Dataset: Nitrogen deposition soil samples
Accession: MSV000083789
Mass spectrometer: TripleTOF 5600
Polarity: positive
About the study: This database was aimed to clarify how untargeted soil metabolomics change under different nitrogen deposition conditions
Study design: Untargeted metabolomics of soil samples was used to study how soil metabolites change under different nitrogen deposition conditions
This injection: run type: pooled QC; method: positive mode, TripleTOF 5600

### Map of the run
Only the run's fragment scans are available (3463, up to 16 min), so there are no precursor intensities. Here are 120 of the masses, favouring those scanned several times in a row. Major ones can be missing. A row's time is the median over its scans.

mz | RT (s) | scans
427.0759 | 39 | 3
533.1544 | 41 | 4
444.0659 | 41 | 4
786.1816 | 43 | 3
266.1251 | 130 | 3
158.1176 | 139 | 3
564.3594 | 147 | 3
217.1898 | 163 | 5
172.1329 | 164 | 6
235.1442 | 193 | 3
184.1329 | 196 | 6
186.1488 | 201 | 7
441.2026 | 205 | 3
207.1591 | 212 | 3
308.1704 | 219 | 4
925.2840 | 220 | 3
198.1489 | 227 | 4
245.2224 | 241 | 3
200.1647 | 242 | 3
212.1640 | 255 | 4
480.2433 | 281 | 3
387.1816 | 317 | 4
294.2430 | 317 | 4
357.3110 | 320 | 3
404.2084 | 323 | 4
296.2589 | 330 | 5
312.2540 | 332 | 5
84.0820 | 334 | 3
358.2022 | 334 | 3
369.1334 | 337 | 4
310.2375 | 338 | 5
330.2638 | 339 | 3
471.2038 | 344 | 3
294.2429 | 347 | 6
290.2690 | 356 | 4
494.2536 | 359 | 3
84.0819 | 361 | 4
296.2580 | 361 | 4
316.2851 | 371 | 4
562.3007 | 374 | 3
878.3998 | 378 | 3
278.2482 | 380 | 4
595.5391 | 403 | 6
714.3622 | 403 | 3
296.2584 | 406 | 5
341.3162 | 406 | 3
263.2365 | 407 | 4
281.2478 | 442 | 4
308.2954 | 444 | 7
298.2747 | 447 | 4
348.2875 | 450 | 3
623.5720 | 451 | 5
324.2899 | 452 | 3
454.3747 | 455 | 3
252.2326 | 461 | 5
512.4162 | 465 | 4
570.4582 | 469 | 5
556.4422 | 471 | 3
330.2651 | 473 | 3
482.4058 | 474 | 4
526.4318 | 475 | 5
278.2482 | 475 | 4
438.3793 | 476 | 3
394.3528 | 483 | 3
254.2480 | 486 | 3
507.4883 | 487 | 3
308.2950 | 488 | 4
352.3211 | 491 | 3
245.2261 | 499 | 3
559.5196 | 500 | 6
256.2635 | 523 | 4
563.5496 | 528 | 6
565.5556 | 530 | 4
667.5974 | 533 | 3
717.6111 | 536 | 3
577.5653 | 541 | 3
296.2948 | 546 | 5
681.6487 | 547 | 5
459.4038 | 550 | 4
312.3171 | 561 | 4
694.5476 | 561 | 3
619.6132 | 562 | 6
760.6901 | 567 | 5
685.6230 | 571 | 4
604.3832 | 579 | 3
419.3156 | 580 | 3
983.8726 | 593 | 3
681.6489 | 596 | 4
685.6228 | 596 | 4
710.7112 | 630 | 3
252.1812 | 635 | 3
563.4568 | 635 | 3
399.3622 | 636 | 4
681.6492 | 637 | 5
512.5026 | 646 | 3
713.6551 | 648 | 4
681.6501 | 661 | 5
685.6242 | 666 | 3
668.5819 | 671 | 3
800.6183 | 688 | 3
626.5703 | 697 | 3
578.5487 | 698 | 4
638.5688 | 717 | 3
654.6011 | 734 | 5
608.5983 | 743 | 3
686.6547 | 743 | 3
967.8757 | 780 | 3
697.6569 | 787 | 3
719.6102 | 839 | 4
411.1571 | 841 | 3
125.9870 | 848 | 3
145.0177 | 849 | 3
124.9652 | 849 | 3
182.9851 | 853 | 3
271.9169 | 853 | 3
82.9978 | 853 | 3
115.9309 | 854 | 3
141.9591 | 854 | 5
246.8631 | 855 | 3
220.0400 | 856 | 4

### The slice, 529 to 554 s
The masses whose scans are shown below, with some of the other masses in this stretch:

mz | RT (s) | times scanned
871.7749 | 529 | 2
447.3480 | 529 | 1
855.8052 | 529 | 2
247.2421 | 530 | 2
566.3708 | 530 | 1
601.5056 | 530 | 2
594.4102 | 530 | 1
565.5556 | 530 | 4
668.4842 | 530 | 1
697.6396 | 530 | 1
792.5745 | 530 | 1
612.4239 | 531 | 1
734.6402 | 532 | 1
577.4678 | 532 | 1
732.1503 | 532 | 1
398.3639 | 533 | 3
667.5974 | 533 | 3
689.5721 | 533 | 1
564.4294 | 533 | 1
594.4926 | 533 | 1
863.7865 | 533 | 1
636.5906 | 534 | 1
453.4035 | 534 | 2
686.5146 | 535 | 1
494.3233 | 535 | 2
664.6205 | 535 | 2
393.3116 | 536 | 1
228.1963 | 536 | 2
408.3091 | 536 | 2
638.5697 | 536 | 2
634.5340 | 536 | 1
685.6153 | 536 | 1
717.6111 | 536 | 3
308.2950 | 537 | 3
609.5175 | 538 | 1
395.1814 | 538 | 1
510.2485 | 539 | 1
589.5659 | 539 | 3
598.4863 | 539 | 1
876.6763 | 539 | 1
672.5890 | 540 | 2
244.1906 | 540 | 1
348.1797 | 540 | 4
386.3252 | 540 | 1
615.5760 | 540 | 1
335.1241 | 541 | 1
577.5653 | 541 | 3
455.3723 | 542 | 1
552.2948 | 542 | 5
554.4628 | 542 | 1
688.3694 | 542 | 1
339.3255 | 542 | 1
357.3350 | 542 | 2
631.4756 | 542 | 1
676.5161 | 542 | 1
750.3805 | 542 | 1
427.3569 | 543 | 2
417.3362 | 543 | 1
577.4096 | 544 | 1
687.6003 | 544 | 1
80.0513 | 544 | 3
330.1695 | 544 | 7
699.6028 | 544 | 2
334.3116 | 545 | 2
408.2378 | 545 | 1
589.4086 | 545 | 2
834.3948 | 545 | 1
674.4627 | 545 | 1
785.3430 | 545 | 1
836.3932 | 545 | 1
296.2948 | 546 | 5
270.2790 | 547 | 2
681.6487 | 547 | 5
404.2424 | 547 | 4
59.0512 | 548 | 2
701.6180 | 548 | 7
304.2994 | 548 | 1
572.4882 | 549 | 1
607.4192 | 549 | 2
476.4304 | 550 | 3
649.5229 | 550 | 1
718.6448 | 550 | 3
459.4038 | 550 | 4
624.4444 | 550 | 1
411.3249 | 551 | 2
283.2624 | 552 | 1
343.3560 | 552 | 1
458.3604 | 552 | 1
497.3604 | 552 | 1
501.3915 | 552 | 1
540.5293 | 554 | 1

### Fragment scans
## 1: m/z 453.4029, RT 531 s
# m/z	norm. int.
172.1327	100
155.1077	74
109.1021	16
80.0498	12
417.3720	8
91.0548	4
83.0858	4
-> Formula candidates: C27H53N2O3+ 0.58. If right, neutral C27H52N2O3, [M+H]+. If C27H53N2O3+: fragment formulas: 172.1327 C9H18NO2+, 155.1077 C9H15O2+, 109.1021 C8H13+, 80.0498 C5H6N+.

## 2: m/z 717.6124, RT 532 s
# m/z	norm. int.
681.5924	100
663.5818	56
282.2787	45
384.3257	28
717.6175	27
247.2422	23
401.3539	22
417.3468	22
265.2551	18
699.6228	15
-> Ion formula probably C44H81N2O5+. This scan alone may not settle the call.
Annotated peaks: 717.6175 = C44H81N2O5+ (precursor) | 681.5924 = C44H77N2O3+ | 663.5818 = C44H75N2O2+ | 417.3468 = C26H45N2O2+ | 401.3539 = C26H45N2O+ | 384.3257 = C26H42NO+ | 282.2787 = C18H36NO+ | 265.2551 = C18H33O+ | 247.2422 = C18H31+

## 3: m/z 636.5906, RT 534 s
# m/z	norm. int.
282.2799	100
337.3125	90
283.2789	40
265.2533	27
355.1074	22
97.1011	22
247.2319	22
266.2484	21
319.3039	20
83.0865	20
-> Ion formula probably C40H78NO4+.
Annotated peaks: 337.3125 = C22H41O2+ | 282.2799 = C18H36NO+ | 266.2484 = C17H32NO+ | 265.2533 = C18H33O+ | 97.1011 = C7H13+ | 83.0865 = C6H11+

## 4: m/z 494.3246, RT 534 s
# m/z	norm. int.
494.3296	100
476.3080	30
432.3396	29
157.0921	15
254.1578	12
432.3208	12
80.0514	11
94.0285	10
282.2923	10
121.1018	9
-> By mass alone: 121.1018 C9H13+.

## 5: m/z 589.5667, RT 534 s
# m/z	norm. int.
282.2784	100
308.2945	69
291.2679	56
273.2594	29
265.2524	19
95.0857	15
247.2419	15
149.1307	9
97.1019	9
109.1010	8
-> Ion formula probably C38H73N2O2+.
Annotated peaks: 308.2945 = C20H38NO+ | 291.2679 = C20H35O+ | 282.2784 = C18H36NO+ | 273.2594 = C20H33+ | 265.2524 = C18H33O+ | 247.2419 = C18H31+ | 109.1010 = C8H13+ | 97.1019 = C7H13+ | 95.0857 = C7H11+

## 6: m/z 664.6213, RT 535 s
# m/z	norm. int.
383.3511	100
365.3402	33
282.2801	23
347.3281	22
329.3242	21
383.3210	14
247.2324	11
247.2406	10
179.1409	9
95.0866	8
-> Ion formula probably C42H82NO4+. This scan alone may not settle the call.
Annotated peaks: 383.3511 = C24H47O3+ | 365.3402 = C24H45O2+ | 282.2801 = C18H36NO+ | 247.2406 = C18H31+ | 95.0866 = C7H11+

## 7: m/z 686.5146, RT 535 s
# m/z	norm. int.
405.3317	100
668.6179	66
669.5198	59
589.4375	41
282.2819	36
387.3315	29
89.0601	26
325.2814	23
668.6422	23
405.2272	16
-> By mass alone: 89.0601 C4H9O2+. Commonly read as 89.0601 (polyethylene glycol unit), though other structures fit.

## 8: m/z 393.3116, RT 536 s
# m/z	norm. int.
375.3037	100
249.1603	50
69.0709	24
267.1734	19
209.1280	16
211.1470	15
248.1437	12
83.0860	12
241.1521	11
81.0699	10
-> Ion formula probably C28H41O+. This scan alone may not settle the call.
Annotated peaks: 375.3037 = C28H39+ | 267.1734 = C19H23O+ | 211.1470 = C16H19+ | 83.0860 = C6H11+ | 81.0699 = C6H9+ | 69.0709 = C5H9+

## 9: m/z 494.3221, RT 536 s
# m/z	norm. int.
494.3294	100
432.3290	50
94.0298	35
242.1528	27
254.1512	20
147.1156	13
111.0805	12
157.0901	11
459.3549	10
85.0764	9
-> By mass alone: 94.0298 C5H4NO+, 85.0764 C4H9N2+.

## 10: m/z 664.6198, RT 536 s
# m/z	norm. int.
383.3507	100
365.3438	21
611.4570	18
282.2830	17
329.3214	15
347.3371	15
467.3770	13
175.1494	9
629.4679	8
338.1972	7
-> Ion formula probably C42H82NO4+. This scan alone may not settle the call.
Annotated peaks: 383.3507 = C24H47O3+ | 365.3438 = C24H45O2+ | 329.3214 = C24H41+ | 175.1494 = C13H19+

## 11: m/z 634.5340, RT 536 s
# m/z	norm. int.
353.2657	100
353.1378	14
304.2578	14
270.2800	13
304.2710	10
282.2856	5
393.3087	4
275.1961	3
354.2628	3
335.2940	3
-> Ion formula probably C37H73NNaO5+. This ion alone may not settle the call.
Annotated peaks: 353.2657 = C19H38NaO4+ | 270.2800 = C17H36NO+

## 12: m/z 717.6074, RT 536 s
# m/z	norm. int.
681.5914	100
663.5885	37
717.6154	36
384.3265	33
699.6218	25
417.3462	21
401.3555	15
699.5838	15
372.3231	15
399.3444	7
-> Ion formula probably C44H81N2O5+.
Annotated peaks: 717.6154 = C44H81N2O5+ (precursor) | 681.5914 = C44H77N2O3+ | 417.3462 = C26H45N2O2+ | 401.3555 = C26H45N2O+ | 399.3444 = C24H47O4+ | 384.3265 = C26H42NO+

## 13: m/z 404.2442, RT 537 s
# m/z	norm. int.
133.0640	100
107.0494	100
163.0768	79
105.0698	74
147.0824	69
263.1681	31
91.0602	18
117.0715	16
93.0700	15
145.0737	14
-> C23H34NO5+; most likely C23H33NO5 as [M+H]+. No structure assigned.
Annotated peaks: 163.0768 = C10H11O2+ | 133.0640 = C9H9O+ | 107.0494 = C7H7O+ | 105.0698 = C8H9+ | 93.0700 = C7H9+

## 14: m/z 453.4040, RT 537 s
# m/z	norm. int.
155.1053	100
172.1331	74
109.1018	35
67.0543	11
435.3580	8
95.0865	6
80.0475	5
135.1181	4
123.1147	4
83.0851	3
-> By mass alone: 109.1018 C8H13+, 95.0865 C7H11+, 67.0543 C5H7+.

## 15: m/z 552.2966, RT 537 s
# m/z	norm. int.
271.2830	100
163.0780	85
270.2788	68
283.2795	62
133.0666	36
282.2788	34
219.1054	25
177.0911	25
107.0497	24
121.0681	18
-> Ion formula probably C32H42NO7+. This scan alone may not settle the call. Much of the strong signal is not assigned to this ion.

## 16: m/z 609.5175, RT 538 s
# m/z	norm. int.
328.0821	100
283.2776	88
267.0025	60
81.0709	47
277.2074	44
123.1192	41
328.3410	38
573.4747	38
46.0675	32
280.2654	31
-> By mass alone: 81.0709 C6H9+.

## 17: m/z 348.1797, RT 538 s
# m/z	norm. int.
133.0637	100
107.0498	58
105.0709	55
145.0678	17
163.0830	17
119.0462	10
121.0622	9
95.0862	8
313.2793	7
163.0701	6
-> C19H26NO5+; most likely C19H22O5 as [M+NH4]+. No structure assigned.
Annotated peaks: 133.0637 = C9H9O+ | 107.0498 = C7H7O+ | 105.0709 = C8H9+ | 95.0862 = C7H11+
Candidates for C19H22O5 [M+NH4]+, with the chance of each: OCC(O)COc1ccc(Cc2ccc(OCC3CO3)cc2)cc1, p=18% | OCC(O)COc1ccccc1Cc1ccccc1OCC1CO1, p=6% | OCC(O)COc1ccccc1Cc1ccc(OCC2CO2)cc1, p=5% | not listed, p=71%

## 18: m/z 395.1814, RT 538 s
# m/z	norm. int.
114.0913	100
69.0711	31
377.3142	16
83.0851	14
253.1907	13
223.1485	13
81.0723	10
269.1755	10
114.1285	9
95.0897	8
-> By mass alone: 114.1285 C7H16N+, 83.0851 C6H11+, 69.0711 C5H9+. Formula candidates: C19H27N2O7+ 0.28.

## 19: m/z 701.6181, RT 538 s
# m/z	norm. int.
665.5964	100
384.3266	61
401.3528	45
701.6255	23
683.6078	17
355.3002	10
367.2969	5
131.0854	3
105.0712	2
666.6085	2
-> [M+H]+ of C44H80N2O4; a weak lead is CCCCCCC(O)CCCCCCCCCCC(=O)NCc1cccc(CNC(=O)CCCCCCCCCCC(O)CCCCCC)c1 or something close to it. Class: Fatty Acyls.
Annotated peaks: 701.6255 = C44H81N2O4+ (precursor) | 683.6078 = C44H79N2O3+ | 665.5964 = C44H77N2O2+ | 401.3528 = C26H45N2O+ | 384.3266 = C26H42NO+ | 355.3002 = C25H39O+

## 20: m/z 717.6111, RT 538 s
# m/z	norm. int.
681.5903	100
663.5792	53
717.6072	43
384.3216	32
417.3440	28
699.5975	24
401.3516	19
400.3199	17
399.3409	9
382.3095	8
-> C44H81N2O5+; most likely C44H80N2O5 as [M+H]+. No structure assigned.
Annotated peaks: 717.6072 = C44H81N2O5+ (precursor) | 681.5903 = C44H77N2O3+ | 663.5792 = C44H75N2O2+ | 401.3516 = C26H45N2O+ | 400.3199 = C26H42NO2+ | 382.3095 = C26H40NO+

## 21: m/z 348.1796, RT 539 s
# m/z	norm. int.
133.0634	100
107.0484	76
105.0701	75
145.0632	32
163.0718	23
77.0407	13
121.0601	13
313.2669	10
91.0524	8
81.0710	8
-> By mass alone: 105.0701 C8H9+, 81.0710 C6H9+.

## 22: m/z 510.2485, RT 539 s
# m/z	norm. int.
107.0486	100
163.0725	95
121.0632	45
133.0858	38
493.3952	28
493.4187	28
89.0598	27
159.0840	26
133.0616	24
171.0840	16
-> Composition C29H36NO7+; not identified further. This ion alone may not settle the call.

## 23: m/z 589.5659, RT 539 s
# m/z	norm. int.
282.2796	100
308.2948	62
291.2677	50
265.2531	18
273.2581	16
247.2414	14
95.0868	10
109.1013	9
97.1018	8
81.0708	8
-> C38H73N2O2+; most likely C38H72N2O2 as [M+H]+. No structure assigned.
Annotated peaks: 308.2948 = C20H38NO+ | 291.2677 = C20H35O+ | 282.2796 = C18H36NO+ | 273.2581 = C20H33+ | 265.2531 = C18H33O+ | 247.2414 = C18H31+ | 109.1013 = C8H13+ | 97.1018 = C7H13+ | 95.0868 = C7H11+ | 81.0708 = C6H9+

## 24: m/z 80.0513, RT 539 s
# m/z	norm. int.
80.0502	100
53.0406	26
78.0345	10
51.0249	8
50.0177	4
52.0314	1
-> Composition C5H6N+; not identified further.

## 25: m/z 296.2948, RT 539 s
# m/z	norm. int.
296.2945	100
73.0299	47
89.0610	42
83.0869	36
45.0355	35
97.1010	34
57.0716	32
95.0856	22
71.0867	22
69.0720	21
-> Composition C19H38NO+; not identified further. This scan alone may not settle the call.

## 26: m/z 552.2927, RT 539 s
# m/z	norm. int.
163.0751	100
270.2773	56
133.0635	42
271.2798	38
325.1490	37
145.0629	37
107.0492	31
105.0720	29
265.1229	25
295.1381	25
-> Ion formula probably C32H42NO7+. This scan alone may not settle the call.

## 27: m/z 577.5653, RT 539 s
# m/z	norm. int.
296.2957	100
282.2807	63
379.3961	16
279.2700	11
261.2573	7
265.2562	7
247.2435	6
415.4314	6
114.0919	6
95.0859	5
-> Ion formula probably C37H73N2O2+.
Annotated peaks: 415.4314 = C30H55+ | 379.3961 = C26H51O+ | 296.2957 = C19H38NO+ | 282.2807 = C18H36NO+ | 279.2700 = C19H35O+ | 261.2573 = C19H33+ | 247.2435 = C18H31+ | 114.0919 = C6H12NO+ | 95.0859 = C7H11+

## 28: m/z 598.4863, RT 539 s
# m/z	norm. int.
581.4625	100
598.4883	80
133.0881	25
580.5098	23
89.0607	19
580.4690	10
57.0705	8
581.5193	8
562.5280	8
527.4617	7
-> Composition C31H68NO9+; not identified further. This scan alone may not settle the call.
Annotated peaks: 598.4883 = C31H68NO9+ (precursor) | 581.4625 = C31H65O9+ | 57.0705 = C4H9+

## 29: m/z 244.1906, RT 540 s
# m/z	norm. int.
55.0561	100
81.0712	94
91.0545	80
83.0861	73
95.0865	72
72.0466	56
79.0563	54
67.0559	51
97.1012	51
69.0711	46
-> C13H26NO3+; most likely C13H25NO3 as [M+H]+. No structure assigned.
Annotated peaks: 97.1012 = C7H13+ | 95.0865 = C7H11+ | 91.0545 = C7H7+ | 83.0861 = C6H11+ | 81.0712 = C6H9+ | 69.0711 = C5H9+

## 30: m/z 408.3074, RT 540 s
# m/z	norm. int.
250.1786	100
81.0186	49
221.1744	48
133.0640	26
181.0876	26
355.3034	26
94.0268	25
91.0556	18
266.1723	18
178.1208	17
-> By mass alone: 91.0556 C7H7+. Commonly read as 91.0556 (benzyl or tropylium), though other structures fit. Formula candidates: C24H42NO4+ 0.29.

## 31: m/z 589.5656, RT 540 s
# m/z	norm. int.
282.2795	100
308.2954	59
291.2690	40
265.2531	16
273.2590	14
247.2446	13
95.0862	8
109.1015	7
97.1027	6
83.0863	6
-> C38H73N2O2+; most likely C38H72N2O2 as [M+H]+. No structure assigned.
Annotated peaks: 308.2954 = C20H38NO+ | 291.2690 = C20H35O+ | 282.2795 = C18H36NO+ | 273.2590 = C20H33+ | 265.2531 = C18H33O+ | 109.1015 = C8H13+ | 95.0862 = C7H11+ | 83.0863 = C6H11+

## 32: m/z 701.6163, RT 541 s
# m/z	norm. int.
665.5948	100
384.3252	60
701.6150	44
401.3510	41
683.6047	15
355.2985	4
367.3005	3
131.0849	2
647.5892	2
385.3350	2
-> [M+H]+ of C44H80N2O4; a weak lead is CCCCCCC(O)CCCCCCCCCCC(=O)NCc1cccc(CNC(=O)CCCCCCCCCCC(O)CCCCCC)c1 or something close to it. Class: Fatty Acyls.
Annotated peaks: 701.6150 = C44H81N2O4+ (precursor) | 683.6047 = C44H79N2O3+ | 665.5948 = C44H77N2O2+ | 401.3510 = C26H45N2O+ | 384.3252 = C26H42NO+

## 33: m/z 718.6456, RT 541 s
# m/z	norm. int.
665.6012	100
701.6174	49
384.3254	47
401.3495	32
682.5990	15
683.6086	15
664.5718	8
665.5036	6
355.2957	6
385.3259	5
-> Ion formula probably C44H84N3O4+.
Annotated peaks: 701.6174 = C44H81N2O4+ | 683.6086 = C44H79N2O3+ | 665.6012 = C44H77N2O2+ | 355.2957 = C20H39N2O3+

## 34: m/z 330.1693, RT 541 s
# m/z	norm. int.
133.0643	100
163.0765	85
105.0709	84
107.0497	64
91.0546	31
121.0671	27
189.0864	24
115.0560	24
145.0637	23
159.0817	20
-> [M+NH4]+ of C19H20O4; a weak lead is c1cc(OCC2CO2)ccc1Cc1ccc(OCC2CO2)cc1 or something close to it. Class: Benzene and substituted derivatives.
Annotated peaks: 163.0765 = C10H11O2+ | 159.0817 = C11H11O+ | 145.0637 = C10H9O+ | 133.0643 = C9H9O+ | 107.0497 = C7H7O+ | 105.0709 = C8H9+ | 91.0546 = C7H7+
Candidates for C19H20O4 [M+NH4]+, with the chance of each: c1cc(OCC2CO2)ccc1Cc1ccc(OCC2CO2)cc1, p=30% | c1ccc(OCC2CO2)c(Cc2ccccc2OCC2CO2)c1, p=12% | c1ccc(OCC2CO2)c(Cc2ccc(OCC3CO3)cc2)c1, p=7% | not listed, p=51%

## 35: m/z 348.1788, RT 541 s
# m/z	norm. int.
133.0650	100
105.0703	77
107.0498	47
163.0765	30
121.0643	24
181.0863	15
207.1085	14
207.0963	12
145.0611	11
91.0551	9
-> C19H26NO5+; most likely C19H22O5 as [M+NH4]+. No structure assigned.
Annotated peaks: 181.0863 = C10H13O3+ | 163.0765 = C10H11O2+ | 133.0650 = C9H9O+ | 121.0643 = C8H9O+ | 107.0498 = C7H7O+ | 105.0703 = C8H9+ | 91.0551 = C7H7+
Candidates for C19H22O5 [M+NH4]+, with the chance of each: OCC(O)COc1ccc(Cc2ccc(OCC3CO3)cc2)cc1, p=18% | OCC(O)COc1ccccc1Cc1ccccc1OCC1CO1, p=6% | OCC(O)COc1ccccc1Cc1ccc(OCC2CO2)cc1, p=5% | not listed, p=71%

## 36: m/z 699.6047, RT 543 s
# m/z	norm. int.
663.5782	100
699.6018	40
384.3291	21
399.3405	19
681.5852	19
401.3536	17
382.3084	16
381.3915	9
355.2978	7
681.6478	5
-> Ion formula probably C44H79N2O4+. This ion alone may not settle the call.
Annotated peaks: 699.6018 = C44H79N2O4+ (precursor) | 663.5782 = C44H75N2O2+ | 401.3536 = C26H45N2O+ | 399.3405 = C26H43N2O+ | 384.3291 = C26H42NO+

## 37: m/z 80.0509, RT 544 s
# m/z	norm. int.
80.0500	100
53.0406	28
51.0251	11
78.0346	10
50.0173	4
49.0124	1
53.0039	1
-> Composition C5H6N+; not identified further.

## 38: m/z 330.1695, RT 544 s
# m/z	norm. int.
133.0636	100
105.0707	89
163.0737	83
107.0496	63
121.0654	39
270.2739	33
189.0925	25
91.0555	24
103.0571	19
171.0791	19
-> [M+NH4]+ of C19H20O4; a weak lead is c1cc(OCC2CO2)ccc1Cc1ccc(OCC2CO2)cc1 or something close to it. Class: Benzene and substituted derivatives.
Annotated peaks: 189.0925 = C12H13O2+ | 133.0636 = C9H9O+ | 121.0654 = C8H9O+ | 107.0496 = C7H7O+ | 105.0707 = C8H9+ | 91.0555 = C7H7+
Candidates for C19H20O4 [M+NH4]+, with the chance of each: c1cc(OCC2CO2)ccc1Cc1ccc(OCC2CO2)cc1, p=30% | c1ccc(OCC2CO2)c(Cc2ccccc2OCC2CO2)c1, p=12% | c1ccc(OCC2CO2)c(Cc2ccc(OCC3CO3)cc2)c1, p=7% | not listed, p=51%

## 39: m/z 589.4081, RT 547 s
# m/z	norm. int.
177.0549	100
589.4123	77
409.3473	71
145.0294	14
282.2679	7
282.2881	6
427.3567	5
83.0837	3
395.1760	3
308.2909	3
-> Ion formula probably C35H57O7+. This scan alone may not settle the call.
Annotated peaks: 589.4123 = C35H57O7+ (precursor) | 427.3567 = C29H47O2+ | 409.3473 = C29H45O+ | 177.0549 = C10H9O3+ | 145.0294 = C9H5O2+
Candidates for C35H56O7 [M+H]+, with the chance of each: COc1cc(C=CC(=O)OCC2COC(=O)CCCCCCCCCCCCCCCCCCCCCO2)ccc1O, p=29% | not listed, p=71%

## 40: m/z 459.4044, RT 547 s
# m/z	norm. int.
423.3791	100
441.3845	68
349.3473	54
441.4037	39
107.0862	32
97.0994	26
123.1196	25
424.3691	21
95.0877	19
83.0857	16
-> Composition C27H55O5+; not identified further. This scan alone may not settle the call.

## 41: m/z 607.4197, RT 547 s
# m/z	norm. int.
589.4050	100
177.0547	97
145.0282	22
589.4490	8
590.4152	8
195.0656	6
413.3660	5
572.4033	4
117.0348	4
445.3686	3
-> C35H59O8+; most likely C35H58O8 as [M+H]+. No structure assigned. Class: Cinnamic acids and derivatives.
Annotated peaks: 413.3660 = C25H49O4+ | 195.0656 = C10H11O4+ | 177.0547 = C10H9O3+ | 145.0282 = C9H5O2+
Candidates for C35H58O8 [M+H]+, with the chance of each: COc1cc(C=CC(=O)OCC(O)COC(=O)CCCCCCCCCCCCCCCCCCCCCO)ccc1O (in silico), p=13% | COc1cc(C=CC(=O)OCCCCCCCCCCCCCCCCCCCCCC(=O)OCC(O)CO)ccc1O (in silico), p=9% | not listed, p=78%

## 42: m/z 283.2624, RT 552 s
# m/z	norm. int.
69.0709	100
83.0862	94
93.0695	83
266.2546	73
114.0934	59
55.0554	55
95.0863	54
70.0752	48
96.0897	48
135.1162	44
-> Composition C18H35O2+; not identified further. Possibly formed in the source.

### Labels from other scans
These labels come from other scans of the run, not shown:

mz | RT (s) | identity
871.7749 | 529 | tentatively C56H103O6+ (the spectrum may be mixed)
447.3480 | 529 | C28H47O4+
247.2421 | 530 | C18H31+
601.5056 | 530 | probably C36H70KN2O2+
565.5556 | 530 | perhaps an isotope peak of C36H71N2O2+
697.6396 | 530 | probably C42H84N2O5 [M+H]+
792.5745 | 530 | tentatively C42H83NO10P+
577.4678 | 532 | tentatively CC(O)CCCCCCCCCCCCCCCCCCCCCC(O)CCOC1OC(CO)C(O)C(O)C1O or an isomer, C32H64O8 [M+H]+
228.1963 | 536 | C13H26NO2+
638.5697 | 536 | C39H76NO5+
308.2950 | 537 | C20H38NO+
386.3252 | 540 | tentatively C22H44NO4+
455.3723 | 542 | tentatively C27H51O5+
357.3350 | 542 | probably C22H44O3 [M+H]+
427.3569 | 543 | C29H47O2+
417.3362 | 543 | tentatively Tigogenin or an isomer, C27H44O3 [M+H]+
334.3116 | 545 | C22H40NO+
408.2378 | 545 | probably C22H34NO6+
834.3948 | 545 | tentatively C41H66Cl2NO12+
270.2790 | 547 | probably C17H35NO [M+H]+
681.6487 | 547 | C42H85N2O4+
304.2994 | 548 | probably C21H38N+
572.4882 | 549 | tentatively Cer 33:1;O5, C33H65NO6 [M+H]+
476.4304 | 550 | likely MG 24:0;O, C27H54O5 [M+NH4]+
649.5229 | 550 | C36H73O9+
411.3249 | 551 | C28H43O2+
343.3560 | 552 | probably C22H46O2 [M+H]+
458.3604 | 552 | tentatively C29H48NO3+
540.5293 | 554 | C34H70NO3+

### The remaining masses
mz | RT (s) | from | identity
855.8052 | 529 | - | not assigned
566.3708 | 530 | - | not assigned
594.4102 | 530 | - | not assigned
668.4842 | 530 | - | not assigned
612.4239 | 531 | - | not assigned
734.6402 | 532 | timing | probably [M+NH4]+ of the molecule that gives 717.6111 (C44H80N2O5)
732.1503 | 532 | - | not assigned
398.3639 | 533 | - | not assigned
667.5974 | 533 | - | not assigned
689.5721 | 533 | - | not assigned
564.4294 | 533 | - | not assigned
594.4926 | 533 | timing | probably [M+NH4]+ of the molecule that gives 577.4678 (C32H64O8)
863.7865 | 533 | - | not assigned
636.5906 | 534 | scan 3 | tentatively C40H78NO4+
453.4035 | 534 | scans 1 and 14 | not assigned
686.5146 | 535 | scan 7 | not assigned
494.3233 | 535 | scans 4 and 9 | not assigned
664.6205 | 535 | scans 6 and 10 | tentatively C42H82NO4+
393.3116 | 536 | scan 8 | tentatively C28H41O+
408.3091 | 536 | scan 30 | not assigned
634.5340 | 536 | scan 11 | tentatively C37H73NNaO5+
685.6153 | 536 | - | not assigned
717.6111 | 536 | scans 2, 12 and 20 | probably C44H80N2O5 [M+H]+
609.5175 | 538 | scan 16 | not assigned
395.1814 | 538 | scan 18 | not assigned
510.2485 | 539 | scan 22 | probably C29H36NO7+
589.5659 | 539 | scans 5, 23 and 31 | probably C38H72N2O2 [M+H]+
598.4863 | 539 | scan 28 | probably C31H68NO9+
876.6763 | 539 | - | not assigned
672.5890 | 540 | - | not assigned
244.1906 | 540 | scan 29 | probably C13H25NO3 [M+H]+
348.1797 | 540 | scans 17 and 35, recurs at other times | probably C19H22O5 [M+NH4]+ (perhaps background, or a peak's tail)
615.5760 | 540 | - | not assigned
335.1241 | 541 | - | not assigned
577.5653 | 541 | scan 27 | tentatively C37H73N2O2+
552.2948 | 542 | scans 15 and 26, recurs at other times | tentatively C32H42NO7+ (the spectrum may be mixed) (perhaps background, or a peak's tail)
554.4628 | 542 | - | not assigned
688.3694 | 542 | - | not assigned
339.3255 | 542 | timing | probably [M+H-H2O]+ of the molecule that gives 357.3350 (C22H44O3)
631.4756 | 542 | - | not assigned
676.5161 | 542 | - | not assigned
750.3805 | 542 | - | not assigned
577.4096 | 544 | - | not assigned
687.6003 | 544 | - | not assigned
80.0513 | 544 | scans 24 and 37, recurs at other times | probably C5H6N+ (perhaps background, or a peak's tail)
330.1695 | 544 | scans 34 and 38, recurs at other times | tentatively c1cc(OCC2CO2)ccc1Cc1ccc(OCC2CO2)cc1 or an isomer, C19H20O4 [M+NH4]+, usually a lab contaminant (perhaps background, or a peak's tail)
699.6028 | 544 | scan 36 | tentatively C44H79N2O4+
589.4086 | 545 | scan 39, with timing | probably [M+H-H2O]+ of the molecule that gives 607.4192 (C35H58O8)
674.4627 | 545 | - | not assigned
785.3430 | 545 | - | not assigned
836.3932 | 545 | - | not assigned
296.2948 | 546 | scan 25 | probably C19H38NO+
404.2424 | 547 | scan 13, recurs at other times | probably C23H33NO5 [M+H]+ (perhaps background, or a peak's tail)
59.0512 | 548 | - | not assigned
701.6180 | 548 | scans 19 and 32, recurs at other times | tentatively CCCCCCC(O)CCCCCCCCCCC(=O)NCc1cccc(CNC(=O)CCCCCCCCCCC(O)CCCCCC)c1 or an isomer, C44H80N2O4 [M+H]+, usually a lab contaminant (perhaps background, or a peak's tail)
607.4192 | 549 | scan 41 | probably C35H58O8 [M+H]+
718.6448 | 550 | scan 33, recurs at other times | tentatively C44H84N3O4+ (perhaps background, or a peak's tail)
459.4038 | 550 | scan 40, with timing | probably [M+H]+ of the molecule that gives 476.4304 (likely MG 24:0;O)
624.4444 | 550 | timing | probably [M+NH4]+ of the molecule that gives 607.4192 (C35H58O8)
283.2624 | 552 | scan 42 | probably C18H35O2+
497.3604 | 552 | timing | probably [M+K]+ of the molecule that gives 476.4304 (likely MG 24:0;O)
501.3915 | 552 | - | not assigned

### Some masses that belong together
- At 532 s, 2 masses probably come from one molecule, tentatively CC(O)CCCCCCCCCCCCCCCCCCCCCC(O)CCOC1OC(CO)C(O)C(O)C1O or an isomer (C32H64O8): 577.4678 [M+H]+ and 594.4926 [M+NH4]+.
- At 536 s, 2 masses probably come from one molecule, C44H80N2O5: 717.6111 [M+H]+ and 734.6402 [M+NH4]+.
- At 542 s, 2 masses probably come from one molecule, C22H44O3: 357.3350 [M+H]+ and 339.3255 [M+H-H2O]+.
- At 549 s, 3 masses probably come from one molecule, C35H58O8: 607.4192 [M+H]+, 624.4444 [M+NH4]+ and 589.4086 [M+H-H2O]+.
- At 550 s, 3 masses probably come from one molecule, likely MG 24:0;O (C27H54O5): 476.4304 [M+NH4]+, 459.4038 [M+H]+ and 497.3604 [M+K]+.